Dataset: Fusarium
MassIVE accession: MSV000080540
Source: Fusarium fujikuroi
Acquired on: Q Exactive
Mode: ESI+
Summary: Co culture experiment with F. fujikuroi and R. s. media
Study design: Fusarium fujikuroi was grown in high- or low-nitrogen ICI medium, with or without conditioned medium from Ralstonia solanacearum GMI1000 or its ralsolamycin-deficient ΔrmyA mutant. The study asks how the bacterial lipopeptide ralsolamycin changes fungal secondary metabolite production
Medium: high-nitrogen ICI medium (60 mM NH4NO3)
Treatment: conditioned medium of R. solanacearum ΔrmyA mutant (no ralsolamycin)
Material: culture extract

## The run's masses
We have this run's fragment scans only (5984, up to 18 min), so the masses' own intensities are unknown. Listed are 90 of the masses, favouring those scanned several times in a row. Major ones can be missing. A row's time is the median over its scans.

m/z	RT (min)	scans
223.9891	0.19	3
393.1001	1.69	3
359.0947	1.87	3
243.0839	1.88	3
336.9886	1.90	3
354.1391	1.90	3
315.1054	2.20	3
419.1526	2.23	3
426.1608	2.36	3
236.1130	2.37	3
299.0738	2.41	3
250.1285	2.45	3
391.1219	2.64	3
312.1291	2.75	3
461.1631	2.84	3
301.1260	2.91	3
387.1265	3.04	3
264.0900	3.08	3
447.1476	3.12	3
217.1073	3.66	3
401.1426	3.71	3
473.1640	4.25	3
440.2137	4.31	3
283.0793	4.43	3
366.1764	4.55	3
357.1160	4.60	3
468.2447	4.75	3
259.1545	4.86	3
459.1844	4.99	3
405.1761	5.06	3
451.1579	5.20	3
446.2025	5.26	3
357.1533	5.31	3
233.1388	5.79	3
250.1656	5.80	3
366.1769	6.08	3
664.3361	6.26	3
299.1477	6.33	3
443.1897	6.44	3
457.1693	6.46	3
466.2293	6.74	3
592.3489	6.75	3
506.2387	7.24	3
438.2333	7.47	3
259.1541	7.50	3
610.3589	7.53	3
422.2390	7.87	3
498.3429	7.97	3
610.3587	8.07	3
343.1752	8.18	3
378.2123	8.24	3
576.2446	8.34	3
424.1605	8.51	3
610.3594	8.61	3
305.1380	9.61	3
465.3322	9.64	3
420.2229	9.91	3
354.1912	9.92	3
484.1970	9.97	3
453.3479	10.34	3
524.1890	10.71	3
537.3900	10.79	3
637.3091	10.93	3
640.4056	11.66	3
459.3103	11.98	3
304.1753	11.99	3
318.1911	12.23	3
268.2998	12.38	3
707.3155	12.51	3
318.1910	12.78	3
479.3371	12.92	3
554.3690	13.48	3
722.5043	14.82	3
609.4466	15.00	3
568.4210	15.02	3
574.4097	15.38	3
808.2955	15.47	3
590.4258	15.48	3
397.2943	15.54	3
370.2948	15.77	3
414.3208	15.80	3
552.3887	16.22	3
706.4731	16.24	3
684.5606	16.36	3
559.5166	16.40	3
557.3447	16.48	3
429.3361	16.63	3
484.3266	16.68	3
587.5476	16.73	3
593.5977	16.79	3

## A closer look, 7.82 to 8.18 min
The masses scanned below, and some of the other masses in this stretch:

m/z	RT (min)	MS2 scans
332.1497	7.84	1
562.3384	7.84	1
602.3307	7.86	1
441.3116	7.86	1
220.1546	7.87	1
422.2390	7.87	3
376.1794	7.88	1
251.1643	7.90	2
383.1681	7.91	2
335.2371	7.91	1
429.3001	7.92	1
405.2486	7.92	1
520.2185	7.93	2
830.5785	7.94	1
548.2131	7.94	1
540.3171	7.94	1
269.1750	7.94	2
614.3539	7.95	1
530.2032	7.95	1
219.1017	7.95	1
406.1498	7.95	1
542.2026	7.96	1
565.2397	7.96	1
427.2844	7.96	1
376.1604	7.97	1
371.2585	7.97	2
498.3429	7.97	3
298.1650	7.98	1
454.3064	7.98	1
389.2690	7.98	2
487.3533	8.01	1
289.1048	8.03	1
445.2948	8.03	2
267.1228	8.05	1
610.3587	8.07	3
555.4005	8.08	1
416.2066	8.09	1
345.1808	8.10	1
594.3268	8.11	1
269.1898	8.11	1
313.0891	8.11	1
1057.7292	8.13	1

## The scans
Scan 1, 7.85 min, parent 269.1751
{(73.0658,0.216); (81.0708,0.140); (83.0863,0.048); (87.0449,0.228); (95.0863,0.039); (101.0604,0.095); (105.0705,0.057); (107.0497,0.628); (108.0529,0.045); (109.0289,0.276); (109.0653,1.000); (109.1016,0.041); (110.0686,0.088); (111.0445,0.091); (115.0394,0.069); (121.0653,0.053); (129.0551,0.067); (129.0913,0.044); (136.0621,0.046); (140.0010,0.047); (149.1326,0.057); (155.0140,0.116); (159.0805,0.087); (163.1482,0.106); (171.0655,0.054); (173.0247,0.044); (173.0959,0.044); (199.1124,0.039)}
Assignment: Likely formula C15H24O4 ([M+H]+, ion C15H25O4+).
Peak formulas, by exact mass: m/z 173.0959 C12H13O+; m/z 171.0655 C8H11O4+ (C7H14 lost); m/z 163.1482 C12H19+; m/z 149.1326 C11H17+; m/z 129.0913 C7H13O2+; m/z 129.0551 C6H9O3+; m/z 121.0653 C8H9O+; m/z 115.0394 C5H7O3+; m/z 111.0445 C6H7O2+; m/z 109.1016 C8H13+; m/z 109.0653 C7H9O+; m/z 109.0289 C6H5O2+; m/z 107.0497 C7H7O+; m/z 105.0705 C8H9+; m/z 101.0604 C5H9O2+; m/z 87.0449 C4H7O2+; m/z 83.0863 C6H11+; m/z 81.0708 C6H9+; m/z 73.0658 C4H9O+

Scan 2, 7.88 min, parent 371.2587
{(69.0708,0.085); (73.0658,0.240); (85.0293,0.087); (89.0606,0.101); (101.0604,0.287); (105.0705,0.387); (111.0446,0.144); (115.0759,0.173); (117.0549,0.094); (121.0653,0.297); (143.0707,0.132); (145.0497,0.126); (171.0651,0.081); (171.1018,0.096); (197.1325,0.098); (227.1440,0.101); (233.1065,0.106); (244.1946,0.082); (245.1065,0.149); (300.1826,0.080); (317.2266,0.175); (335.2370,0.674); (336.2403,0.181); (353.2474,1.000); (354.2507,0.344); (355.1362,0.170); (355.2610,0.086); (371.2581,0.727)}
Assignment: Ion formula C24H35O3+; adduct and structure open.
Peak formulas, by exact mass: m/z 371.2581 C24H35O3+ precursor; m/z 353.2474 C24H33O2+ (H2O lost); m/z 335.2370 C24H31O+ (2 H2O lost); m/z 317.2266 C24H29+ (3 H2O lost); m/z 227.1440 C16H19O+; m/z 197.1325 C15H17+; m/z 171.1018 C9H15O3+; m/z 121.0653 C8H9O+; m/z 117.0549 C5H9O3+; m/z 115.0759 C6H11O2+; m/z 111.0446 C6H7O2+; m/z 105.0705 C8H9+; m/z 101.0604 C5H9O2+; m/z 85.0293 C4H5O2+; m/z 73.0658 C4H9O+; m/z 69.0708 C5H9+

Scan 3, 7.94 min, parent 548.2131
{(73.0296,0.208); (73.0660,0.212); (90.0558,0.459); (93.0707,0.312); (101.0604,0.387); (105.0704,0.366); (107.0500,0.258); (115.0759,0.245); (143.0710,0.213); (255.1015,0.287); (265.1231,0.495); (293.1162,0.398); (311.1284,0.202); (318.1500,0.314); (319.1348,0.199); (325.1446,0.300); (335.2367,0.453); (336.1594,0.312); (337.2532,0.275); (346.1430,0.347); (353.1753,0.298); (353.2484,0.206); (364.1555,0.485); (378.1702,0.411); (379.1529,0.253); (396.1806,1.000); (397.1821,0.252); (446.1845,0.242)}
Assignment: By mass alone: 107.0500 C7H7O+, 105.0704 C8H9+, 101.0604 C5H9O2+, 93.0707 C7H9+, 90.0558 C3H8NO2+, 73.0660 C4H9O+, 73.0296 C3H5O2+.

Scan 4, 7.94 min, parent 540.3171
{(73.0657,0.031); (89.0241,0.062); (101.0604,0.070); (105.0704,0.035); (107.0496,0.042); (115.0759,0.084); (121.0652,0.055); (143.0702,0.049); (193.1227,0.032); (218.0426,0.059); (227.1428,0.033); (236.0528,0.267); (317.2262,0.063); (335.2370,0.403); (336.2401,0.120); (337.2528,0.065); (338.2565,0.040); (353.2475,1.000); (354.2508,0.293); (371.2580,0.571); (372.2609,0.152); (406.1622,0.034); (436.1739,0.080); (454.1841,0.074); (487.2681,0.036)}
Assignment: Likely formula C28H42O9 ([M+NH4]+, ion C28H46NO9+). Some main peaks are unassigned, so the spectrum may be mixed.

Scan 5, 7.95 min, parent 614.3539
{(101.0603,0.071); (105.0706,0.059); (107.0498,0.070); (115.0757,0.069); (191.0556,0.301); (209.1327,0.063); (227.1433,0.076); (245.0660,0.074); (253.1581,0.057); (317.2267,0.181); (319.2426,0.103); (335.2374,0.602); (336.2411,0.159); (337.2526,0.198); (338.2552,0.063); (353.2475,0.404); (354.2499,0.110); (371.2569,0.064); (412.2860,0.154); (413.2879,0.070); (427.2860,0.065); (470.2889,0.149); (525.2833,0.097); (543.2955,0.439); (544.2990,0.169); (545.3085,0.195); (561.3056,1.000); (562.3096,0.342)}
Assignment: Ion formula probably C31H52NO11+.
Peak formulas, by exact mass: m/z 561.3056 C31H45O9+ (2 H2O + NH3 lost); m/z 543.2955 C31H43O8+; m/z 412.2860 C23H40O6+•; m/z 337.2526 C24H33O+; m/z 335.2374 C24H31O+; m/z 319.2426 C24H31+; m/z 317.2267 C24H29+; m/z 253.1581 C18H21O+; m/z 245.0660 C10H13O7+; m/z 227.1433 C16H19O+; m/z 209.1327 C16H17+; m/z 191.0556 C7H11O6+; m/z 115.0757 C6H11O2+; m/z 107.0498 C7H7O+; m/z 105.0706 C8H9+; m/z 101.0603 C5H9O2+

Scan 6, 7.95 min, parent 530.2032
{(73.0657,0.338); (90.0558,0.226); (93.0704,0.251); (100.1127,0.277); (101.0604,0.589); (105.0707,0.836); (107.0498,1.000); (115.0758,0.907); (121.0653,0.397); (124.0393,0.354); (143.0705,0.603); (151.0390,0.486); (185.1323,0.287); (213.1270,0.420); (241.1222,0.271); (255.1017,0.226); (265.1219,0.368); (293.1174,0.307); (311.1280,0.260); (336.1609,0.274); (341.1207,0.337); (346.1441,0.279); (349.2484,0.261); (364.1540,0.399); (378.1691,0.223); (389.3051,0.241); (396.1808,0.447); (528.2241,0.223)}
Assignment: By mass alone: 107.0498 C7H7O+, 105.0707 C8H9+, 101.0604 C5H9O2+, 100.1127 C6H14N+, 93.0704 C7H9+, 90.0558 C3H8NO2+, 73.0657 C4H9O+. Tentative formulas, best first: C27H32NO10+ 0.26.

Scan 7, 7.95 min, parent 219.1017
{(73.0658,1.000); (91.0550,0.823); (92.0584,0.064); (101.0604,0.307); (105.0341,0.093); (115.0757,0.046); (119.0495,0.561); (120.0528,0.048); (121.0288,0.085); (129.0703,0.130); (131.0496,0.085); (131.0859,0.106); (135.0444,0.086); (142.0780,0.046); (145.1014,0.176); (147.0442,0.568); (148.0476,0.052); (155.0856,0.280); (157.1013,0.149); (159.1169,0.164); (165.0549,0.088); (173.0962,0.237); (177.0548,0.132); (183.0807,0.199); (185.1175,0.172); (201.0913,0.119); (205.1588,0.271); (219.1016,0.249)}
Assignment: Ion formula C13H15O3+; adduct and structure open.
Peak formulas, by exact mass: m/z 219.1016 C13H15O3+ precursor; m/z 201.0913 C13H13O2+ (H2O lost); m/z 183.0807 C13H11O+ (2 H2O lost); m/z 177.0548 C10H9O3+ (C3H6 lost); m/z 173.0962 C12H13O+ (CH2O2 lost); m/z 165.0549 C9H9O3+ (C4H6 lost); m/z 157.1013 C12H13+ (CH2O3 lost); m/z 155.0856 C12H11+ (CH2O2 + H2O lost); m/z 147.0442 C9H7O2+ (C4H8O lost); m/z 145.1014 C11H13+ (C2H2O3 lost); m/z 135.0444 C8H7O2+ (C5H8O lost); m/z 131.0859 C10H11+ (C3H4O3 lost); m/z 131.0496 C9H7O+ (C4H8O2 lost); m/z 129.0703 C10H9+ (C3H6O3 lost); m/z 121.0288 C7H5O2+ (C6H10O lost); m/z 119.0495 C8H7O+; m/z 115.0757 C6H11O2+; m/z 105.0341 C7H5O+; m/z 101.0604 C5H9O2+; m/z 91.0550 C7H7+; m/z 73.0658 C4H9O+

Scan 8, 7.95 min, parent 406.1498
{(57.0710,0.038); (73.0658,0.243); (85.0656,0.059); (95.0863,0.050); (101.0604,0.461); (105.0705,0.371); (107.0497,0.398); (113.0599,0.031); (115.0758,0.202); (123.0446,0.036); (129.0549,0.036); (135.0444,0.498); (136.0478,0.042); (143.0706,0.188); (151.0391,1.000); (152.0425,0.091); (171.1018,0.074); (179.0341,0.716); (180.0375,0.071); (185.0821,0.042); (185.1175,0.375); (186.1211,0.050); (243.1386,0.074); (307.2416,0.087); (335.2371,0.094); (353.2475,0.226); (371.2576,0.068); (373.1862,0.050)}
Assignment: Likely formula C20H20O8 ([M+NH4]+, ion C20H24NO8+).
Peak formulas, by exact mass: m/z 243.1386 C16H19O2+; m/z 185.1175 C10H17O3+; m/z 185.0821 C9H13O4+; m/z 179.0341 C9H7O4+; m/z 171.1018 C9H15O3+; m/z 151.0391 C8H7O3+; m/z 135.0444 C8H7O2+; m/z 115.0758 C6H11O2+; m/z 107.0497 C7H7O+; m/z 105.0705 C8H9+; m/z 101.0604 C5H9O2+; m/z 95.0863 C7H11+; m/z 85.0656 C5H9O+; m/z 73.0658 C4H9O+

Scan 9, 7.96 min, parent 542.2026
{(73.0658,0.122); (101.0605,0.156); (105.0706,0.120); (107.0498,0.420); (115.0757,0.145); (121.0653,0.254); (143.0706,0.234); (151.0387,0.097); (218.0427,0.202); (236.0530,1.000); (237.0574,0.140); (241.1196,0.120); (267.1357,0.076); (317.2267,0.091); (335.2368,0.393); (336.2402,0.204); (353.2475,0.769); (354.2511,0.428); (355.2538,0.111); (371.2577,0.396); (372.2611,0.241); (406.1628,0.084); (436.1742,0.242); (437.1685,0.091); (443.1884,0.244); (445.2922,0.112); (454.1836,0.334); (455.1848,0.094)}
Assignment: By mass alone: 105.0706 C8H9+, 101.0605 C5H9O2+, 73.0658 C4H9O+.

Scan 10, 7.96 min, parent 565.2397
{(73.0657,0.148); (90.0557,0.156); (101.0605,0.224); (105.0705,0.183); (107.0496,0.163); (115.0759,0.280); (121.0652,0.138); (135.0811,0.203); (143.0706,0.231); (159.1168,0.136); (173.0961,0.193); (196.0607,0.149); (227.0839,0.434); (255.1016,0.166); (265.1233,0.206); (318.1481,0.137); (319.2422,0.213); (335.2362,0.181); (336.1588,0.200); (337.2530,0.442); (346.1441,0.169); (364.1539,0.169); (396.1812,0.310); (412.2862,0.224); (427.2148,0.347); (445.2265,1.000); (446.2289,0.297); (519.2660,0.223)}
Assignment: By mass alone: 159.1168 C12H15+, 105.0705 C8H9+, 101.0605 C5H9O2+, 90.0557 C3H8NO2+, 73.0657 C4H9O+.

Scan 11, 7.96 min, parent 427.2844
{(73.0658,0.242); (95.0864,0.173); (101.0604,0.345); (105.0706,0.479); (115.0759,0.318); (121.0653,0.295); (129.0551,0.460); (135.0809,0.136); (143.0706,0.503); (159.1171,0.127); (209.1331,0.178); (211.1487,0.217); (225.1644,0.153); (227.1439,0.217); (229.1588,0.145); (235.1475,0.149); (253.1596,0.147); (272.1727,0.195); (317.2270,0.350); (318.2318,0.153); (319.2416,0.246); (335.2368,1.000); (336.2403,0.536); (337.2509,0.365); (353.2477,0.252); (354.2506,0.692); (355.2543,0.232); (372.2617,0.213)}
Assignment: Ion formula probably C27H39O4+.
Peak formulas, by exact mass: m/z 353.2477 C24H33O2+ (C3H6O2 lost); m/z 335.2368 C24H31O+ (C3H8O3 lost); m/z 319.2416 C24H31+; m/z 317.2270 C24H29+; m/z 253.1596 C18H21O+; m/z 229.1588 C16H21O+; m/z 227.1439 C16H19O+; m/z 225.1644 C17H21+; m/z 211.1487 C16H19+; m/z 209.1331 C16H17+; m/z 159.1171 C12H15+; m/z 135.0809 C9H11O+; m/z 129.0551 C6H9O3+; m/z 121.0653 C8H9O+; m/z 115.0759 C6H11O2+; m/z 105.0706 C8H9+; m/z 101.0604 C5H9O2+; m/z 95.0864 C7H11+; m/z 73.0658 C4H9O+

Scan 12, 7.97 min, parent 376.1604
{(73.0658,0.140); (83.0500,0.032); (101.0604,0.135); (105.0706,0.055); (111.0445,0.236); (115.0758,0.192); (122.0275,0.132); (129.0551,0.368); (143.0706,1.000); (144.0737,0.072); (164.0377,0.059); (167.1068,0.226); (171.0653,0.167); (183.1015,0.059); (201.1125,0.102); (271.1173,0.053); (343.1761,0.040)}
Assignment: Tentative formulas, best first: C16H26NO9+ 0.76. If right, neutral C16H22O9, [M+NH4]+. Under C16H26NO9+: fragment formulas: 271.1173 C13H19O6+, 201.1125 C10H17O4+, 183.1015 C10H15O3+, 171.0653 C8H11O4+, 167.1068 C10H15O2+, 129.0551 C6H9O3+, 115.0758 C6H11O2+, 111.0445 C6H7O2+, 105.0706 C8H9+, 101.0604 C5H9O2+, 73.0658 C4H9O+.

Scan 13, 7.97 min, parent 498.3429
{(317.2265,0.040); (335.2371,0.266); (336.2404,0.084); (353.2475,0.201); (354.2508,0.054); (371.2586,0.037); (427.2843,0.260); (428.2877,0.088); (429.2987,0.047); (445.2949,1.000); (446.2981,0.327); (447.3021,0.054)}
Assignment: Likely formula C27H44O7 ([M+NH4]+, ion C27H48NO7+).
Peak formulas, by exact mass: m/z 445.2949 C27H41O5+ (2 H2O + NH3 lost); m/z 427.2843 C27H39O4+; m/z 353.2475 C24H33O2+; m/z 335.2371 C24H31O+
Structure candidates for C27H44O7 [M+NH4]+, most likely first: CC(CCC(=O)OCC(O)CO)C1CCC2C3C(=O)CC4CC(O)CCC4(C)C3CC(O)C12C (in silico), p=0.20; something else, p=0.80

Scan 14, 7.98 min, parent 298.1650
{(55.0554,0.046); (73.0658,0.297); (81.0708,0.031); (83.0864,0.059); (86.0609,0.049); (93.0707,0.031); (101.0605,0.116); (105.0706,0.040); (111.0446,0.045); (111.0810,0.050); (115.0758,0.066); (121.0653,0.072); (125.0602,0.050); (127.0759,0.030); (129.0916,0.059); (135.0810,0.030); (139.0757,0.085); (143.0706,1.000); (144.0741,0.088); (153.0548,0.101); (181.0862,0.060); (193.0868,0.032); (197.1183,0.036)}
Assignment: Likely formula C15H20O5 ([M+NH4]+, ion C15H24NO5+).
Peak formulas, by exact mass: m/z 181.0862 C10H13O3+; m/z 153.0548 C8H9O3+; m/z 139.0757 C8H11O2+; m/z 129.0916 C7H13O2+; m/z 125.0602 C7H9O2+; m/z 121.0653 C8H9O+; m/z 115.0758 C6H11O2+; m/z 111.0810 C7H11O+; m/z 111.0446 C6H7O2+; m/z 101.0605 C5H9O2+; m/z 83.0864 C6H11+; m/z 73.0658 C4H9O+; m/z 55.0554 C4H7+

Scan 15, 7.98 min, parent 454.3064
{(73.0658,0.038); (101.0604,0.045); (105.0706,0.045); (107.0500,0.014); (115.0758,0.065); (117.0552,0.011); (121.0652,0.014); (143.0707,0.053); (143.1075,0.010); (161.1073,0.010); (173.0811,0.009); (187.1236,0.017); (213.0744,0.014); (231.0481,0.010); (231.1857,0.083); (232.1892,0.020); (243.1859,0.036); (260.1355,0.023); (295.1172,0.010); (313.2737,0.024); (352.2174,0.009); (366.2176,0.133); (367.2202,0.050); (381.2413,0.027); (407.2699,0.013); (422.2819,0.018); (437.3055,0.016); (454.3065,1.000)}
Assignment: Neutral losses: CH4O to 422.2819. By mass alone: 161.1073 C10H13N2+, 143.1075 C8H15O2+, 117.0552 C5H9O3+, 107.0500 C7H7O+, 105.0706 C8H9+, 101.0604 C5H9O2+, 73.0658 C4H9O+. Tentative formulas, best first: C27H40N3O3+ 0.18.

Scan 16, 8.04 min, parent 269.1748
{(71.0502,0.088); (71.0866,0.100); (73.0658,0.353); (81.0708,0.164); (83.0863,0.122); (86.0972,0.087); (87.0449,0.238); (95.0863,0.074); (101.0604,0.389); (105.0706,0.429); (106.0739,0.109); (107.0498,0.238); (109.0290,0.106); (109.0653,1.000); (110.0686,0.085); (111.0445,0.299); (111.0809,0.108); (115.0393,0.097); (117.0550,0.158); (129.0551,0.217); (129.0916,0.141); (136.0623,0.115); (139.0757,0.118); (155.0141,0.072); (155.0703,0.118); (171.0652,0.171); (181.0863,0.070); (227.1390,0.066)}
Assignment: Likely formula C15H24O4 ([M+H]+, ion C15H25O4+).
Peak formulas, by exact mass: m/z 181.0863 C10H13O3+ (C5H12O lost); m/z 171.0652 C8H11O4+ (C7H14 lost); m/z 155.0703 C8H11O3+; m/z 139.0757 C8H11O2+; m/z 129.0916 C7H13O2+; m/z 129.0551 C6H9O3+; m/z 117.0550 C5H9O3+; m/z 115.0393 C5H7O3+; m/z 111.0809 C7H11O+; m/z 111.0445 C6H7O2+; m/z 109.0653 C7H9O+; m/z 109.0290 C6H5O2+; m/z 107.0498 C7H7O+; m/z 105.0706 C8H9+; m/z 101.0604 C5H9O2+; m/z 95.0863 C7H11+; m/z 87.0449 C4H7O2+; m/z 83.0863 C6H11+; m/z 81.0708 C6H9+; m/z 73.0658 C4H9O+; m/z 71.0866 C5H11+; m/z 71.0502 C4H7O+

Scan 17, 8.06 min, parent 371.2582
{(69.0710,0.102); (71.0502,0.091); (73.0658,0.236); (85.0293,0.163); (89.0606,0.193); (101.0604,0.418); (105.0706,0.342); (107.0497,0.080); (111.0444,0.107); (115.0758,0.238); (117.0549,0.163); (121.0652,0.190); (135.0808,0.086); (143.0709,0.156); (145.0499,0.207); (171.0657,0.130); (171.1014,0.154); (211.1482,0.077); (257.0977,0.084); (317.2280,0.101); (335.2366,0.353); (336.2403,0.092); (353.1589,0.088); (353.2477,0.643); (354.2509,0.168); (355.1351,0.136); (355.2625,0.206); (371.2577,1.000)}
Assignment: Ion formula C24H35O3+; adduct and structure open.
Peak formulas, by exact mass: m/z 371.2577 C24H35O3+ precursor; m/z 353.2477 C24H33O2+ (H2O lost); m/z 335.2366 C24H31O+ (2 H2O lost); m/z 317.2280 C24H29+ (3 H2O lost); m/z 211.1482 C16H19+; m/z 171.1014 C9H15O3+; m/z 135.0808 C9H11O+; m/z 121.0652 C8H9O+; m/z 117.0549 C5H9O3+; m/z 115.0758 C6H11O2+; m/z 111.0444 C6H7O2+; m/z 107.0497 C7H7O+; m/z 105.0706 C8H9+; m/z 101.0604 C5H9O2+; m/z 85.0293 C4H5O2+; m/z 73.0658 C4H9O+; m/z 71.0502 C4H7O+; m/z 69.0710 C5H9+

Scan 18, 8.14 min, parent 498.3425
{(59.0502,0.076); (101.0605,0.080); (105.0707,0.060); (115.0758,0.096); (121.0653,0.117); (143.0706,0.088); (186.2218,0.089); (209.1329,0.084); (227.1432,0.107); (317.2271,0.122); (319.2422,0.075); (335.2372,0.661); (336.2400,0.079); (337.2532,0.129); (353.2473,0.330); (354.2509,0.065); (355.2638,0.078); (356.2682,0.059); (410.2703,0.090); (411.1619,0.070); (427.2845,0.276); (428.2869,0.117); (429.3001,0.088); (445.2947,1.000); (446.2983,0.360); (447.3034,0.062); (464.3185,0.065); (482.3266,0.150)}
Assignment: Likely formula C27H44O7 ([M+NH4]+, ion C27H48NO7+).
Peak formulas, by exact mass: m/z 482.3266 C27H46O7+•; m/z 445.2947 C27H41O5+ (2 H2O + NH3 lost); m/z 427.2845 C27H39O4+; m/z 410.2703 C26H36NO3+; m/z 355.2638 C24H35O2+; m/z 353.2473 C24H33O2+; m/z 337.2532 C24H33O+; m/z 335.2372 C24H31O+; m/z 319.2422 C24H31+; m/z 227.1432 C16H19O+; m/z 209.1329 C16H17+; m/z 186.2218 C12H28N+; m/z 121.0653 C8H9O+; m/z 115.0758 C6H11O2+; m/z 105.0707 C8H9+; m/z 101.0605 C5H9O2+; m/z 59.0502 C3H7O+
Structure candidates for C27H44O7 [M+NH4]+, most likely first: CC(CCC(=O)OCC(O)CO)C1CCC2C3C(=O)CC4CC(O)CCC4(C)C3CC(O)C12C (in silico), p=0.20; something else, p=0.80

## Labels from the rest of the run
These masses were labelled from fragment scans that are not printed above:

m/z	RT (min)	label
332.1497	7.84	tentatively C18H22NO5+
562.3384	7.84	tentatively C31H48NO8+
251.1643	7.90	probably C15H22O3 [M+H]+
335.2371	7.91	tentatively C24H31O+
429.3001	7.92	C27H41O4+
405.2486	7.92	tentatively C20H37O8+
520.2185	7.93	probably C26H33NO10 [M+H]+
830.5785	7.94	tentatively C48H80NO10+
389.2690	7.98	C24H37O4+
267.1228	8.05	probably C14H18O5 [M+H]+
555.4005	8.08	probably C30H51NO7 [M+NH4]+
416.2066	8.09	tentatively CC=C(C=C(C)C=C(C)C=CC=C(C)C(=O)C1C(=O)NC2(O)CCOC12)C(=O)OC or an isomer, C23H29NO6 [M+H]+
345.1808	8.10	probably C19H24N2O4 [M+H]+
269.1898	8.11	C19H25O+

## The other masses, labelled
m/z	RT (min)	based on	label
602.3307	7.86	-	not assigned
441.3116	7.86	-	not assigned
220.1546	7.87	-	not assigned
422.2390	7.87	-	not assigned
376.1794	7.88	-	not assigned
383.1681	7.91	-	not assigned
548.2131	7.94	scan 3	not assigned
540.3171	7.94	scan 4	probably C28H42O9 [M+NH4]+ (the spectrum may be mixed)
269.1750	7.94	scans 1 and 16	probably C15H24O4 [M+H]+
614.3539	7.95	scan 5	tentatively C31H52NO11+
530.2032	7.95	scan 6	not assigned
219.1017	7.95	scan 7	C13H15O3+
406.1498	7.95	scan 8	probably C20H20O8 [M+NH4]+
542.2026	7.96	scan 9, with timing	probably [M+Na]+ of the molecule that gives 520.2185 (C26H33NO10)
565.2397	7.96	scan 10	not assigned
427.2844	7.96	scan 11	tentatively C27H39O4+
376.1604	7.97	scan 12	not assigned
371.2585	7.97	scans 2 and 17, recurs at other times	C24H35O3+ (perhaps background, or a peak's tail)
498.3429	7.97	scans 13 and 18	probably C27H44O7 [M+NH4]+
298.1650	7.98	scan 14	probably C15H20O5 [M+NH4]+
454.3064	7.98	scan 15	not assigned
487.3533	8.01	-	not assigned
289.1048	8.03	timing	probably [M+Na]+ of the molecule that gives 267.1228 (C14H18O5)
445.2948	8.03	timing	probably [M+H-2H2O]+ of the molecule that gives 498.3429 (C27H44O7)
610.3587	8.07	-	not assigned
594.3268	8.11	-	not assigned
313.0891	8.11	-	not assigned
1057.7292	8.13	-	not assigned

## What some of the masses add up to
- At 7.93 min, 2 masses probably come from one molecule, C26H33NO10: 520.2185 [M+H]+ and 542.2026 [M+Na]+.
- At 7.97 min, 2 masses probably come from one molecule, C27H44O7: 498.3429 [M+NH4]+ and 445.2948 [M+H-2H2O]+.
- At 8.05 min, 2 masses probably come from one molecule, C14H18O5: 267.1228 [M+H]+ and 289.1048 [M+Na]+.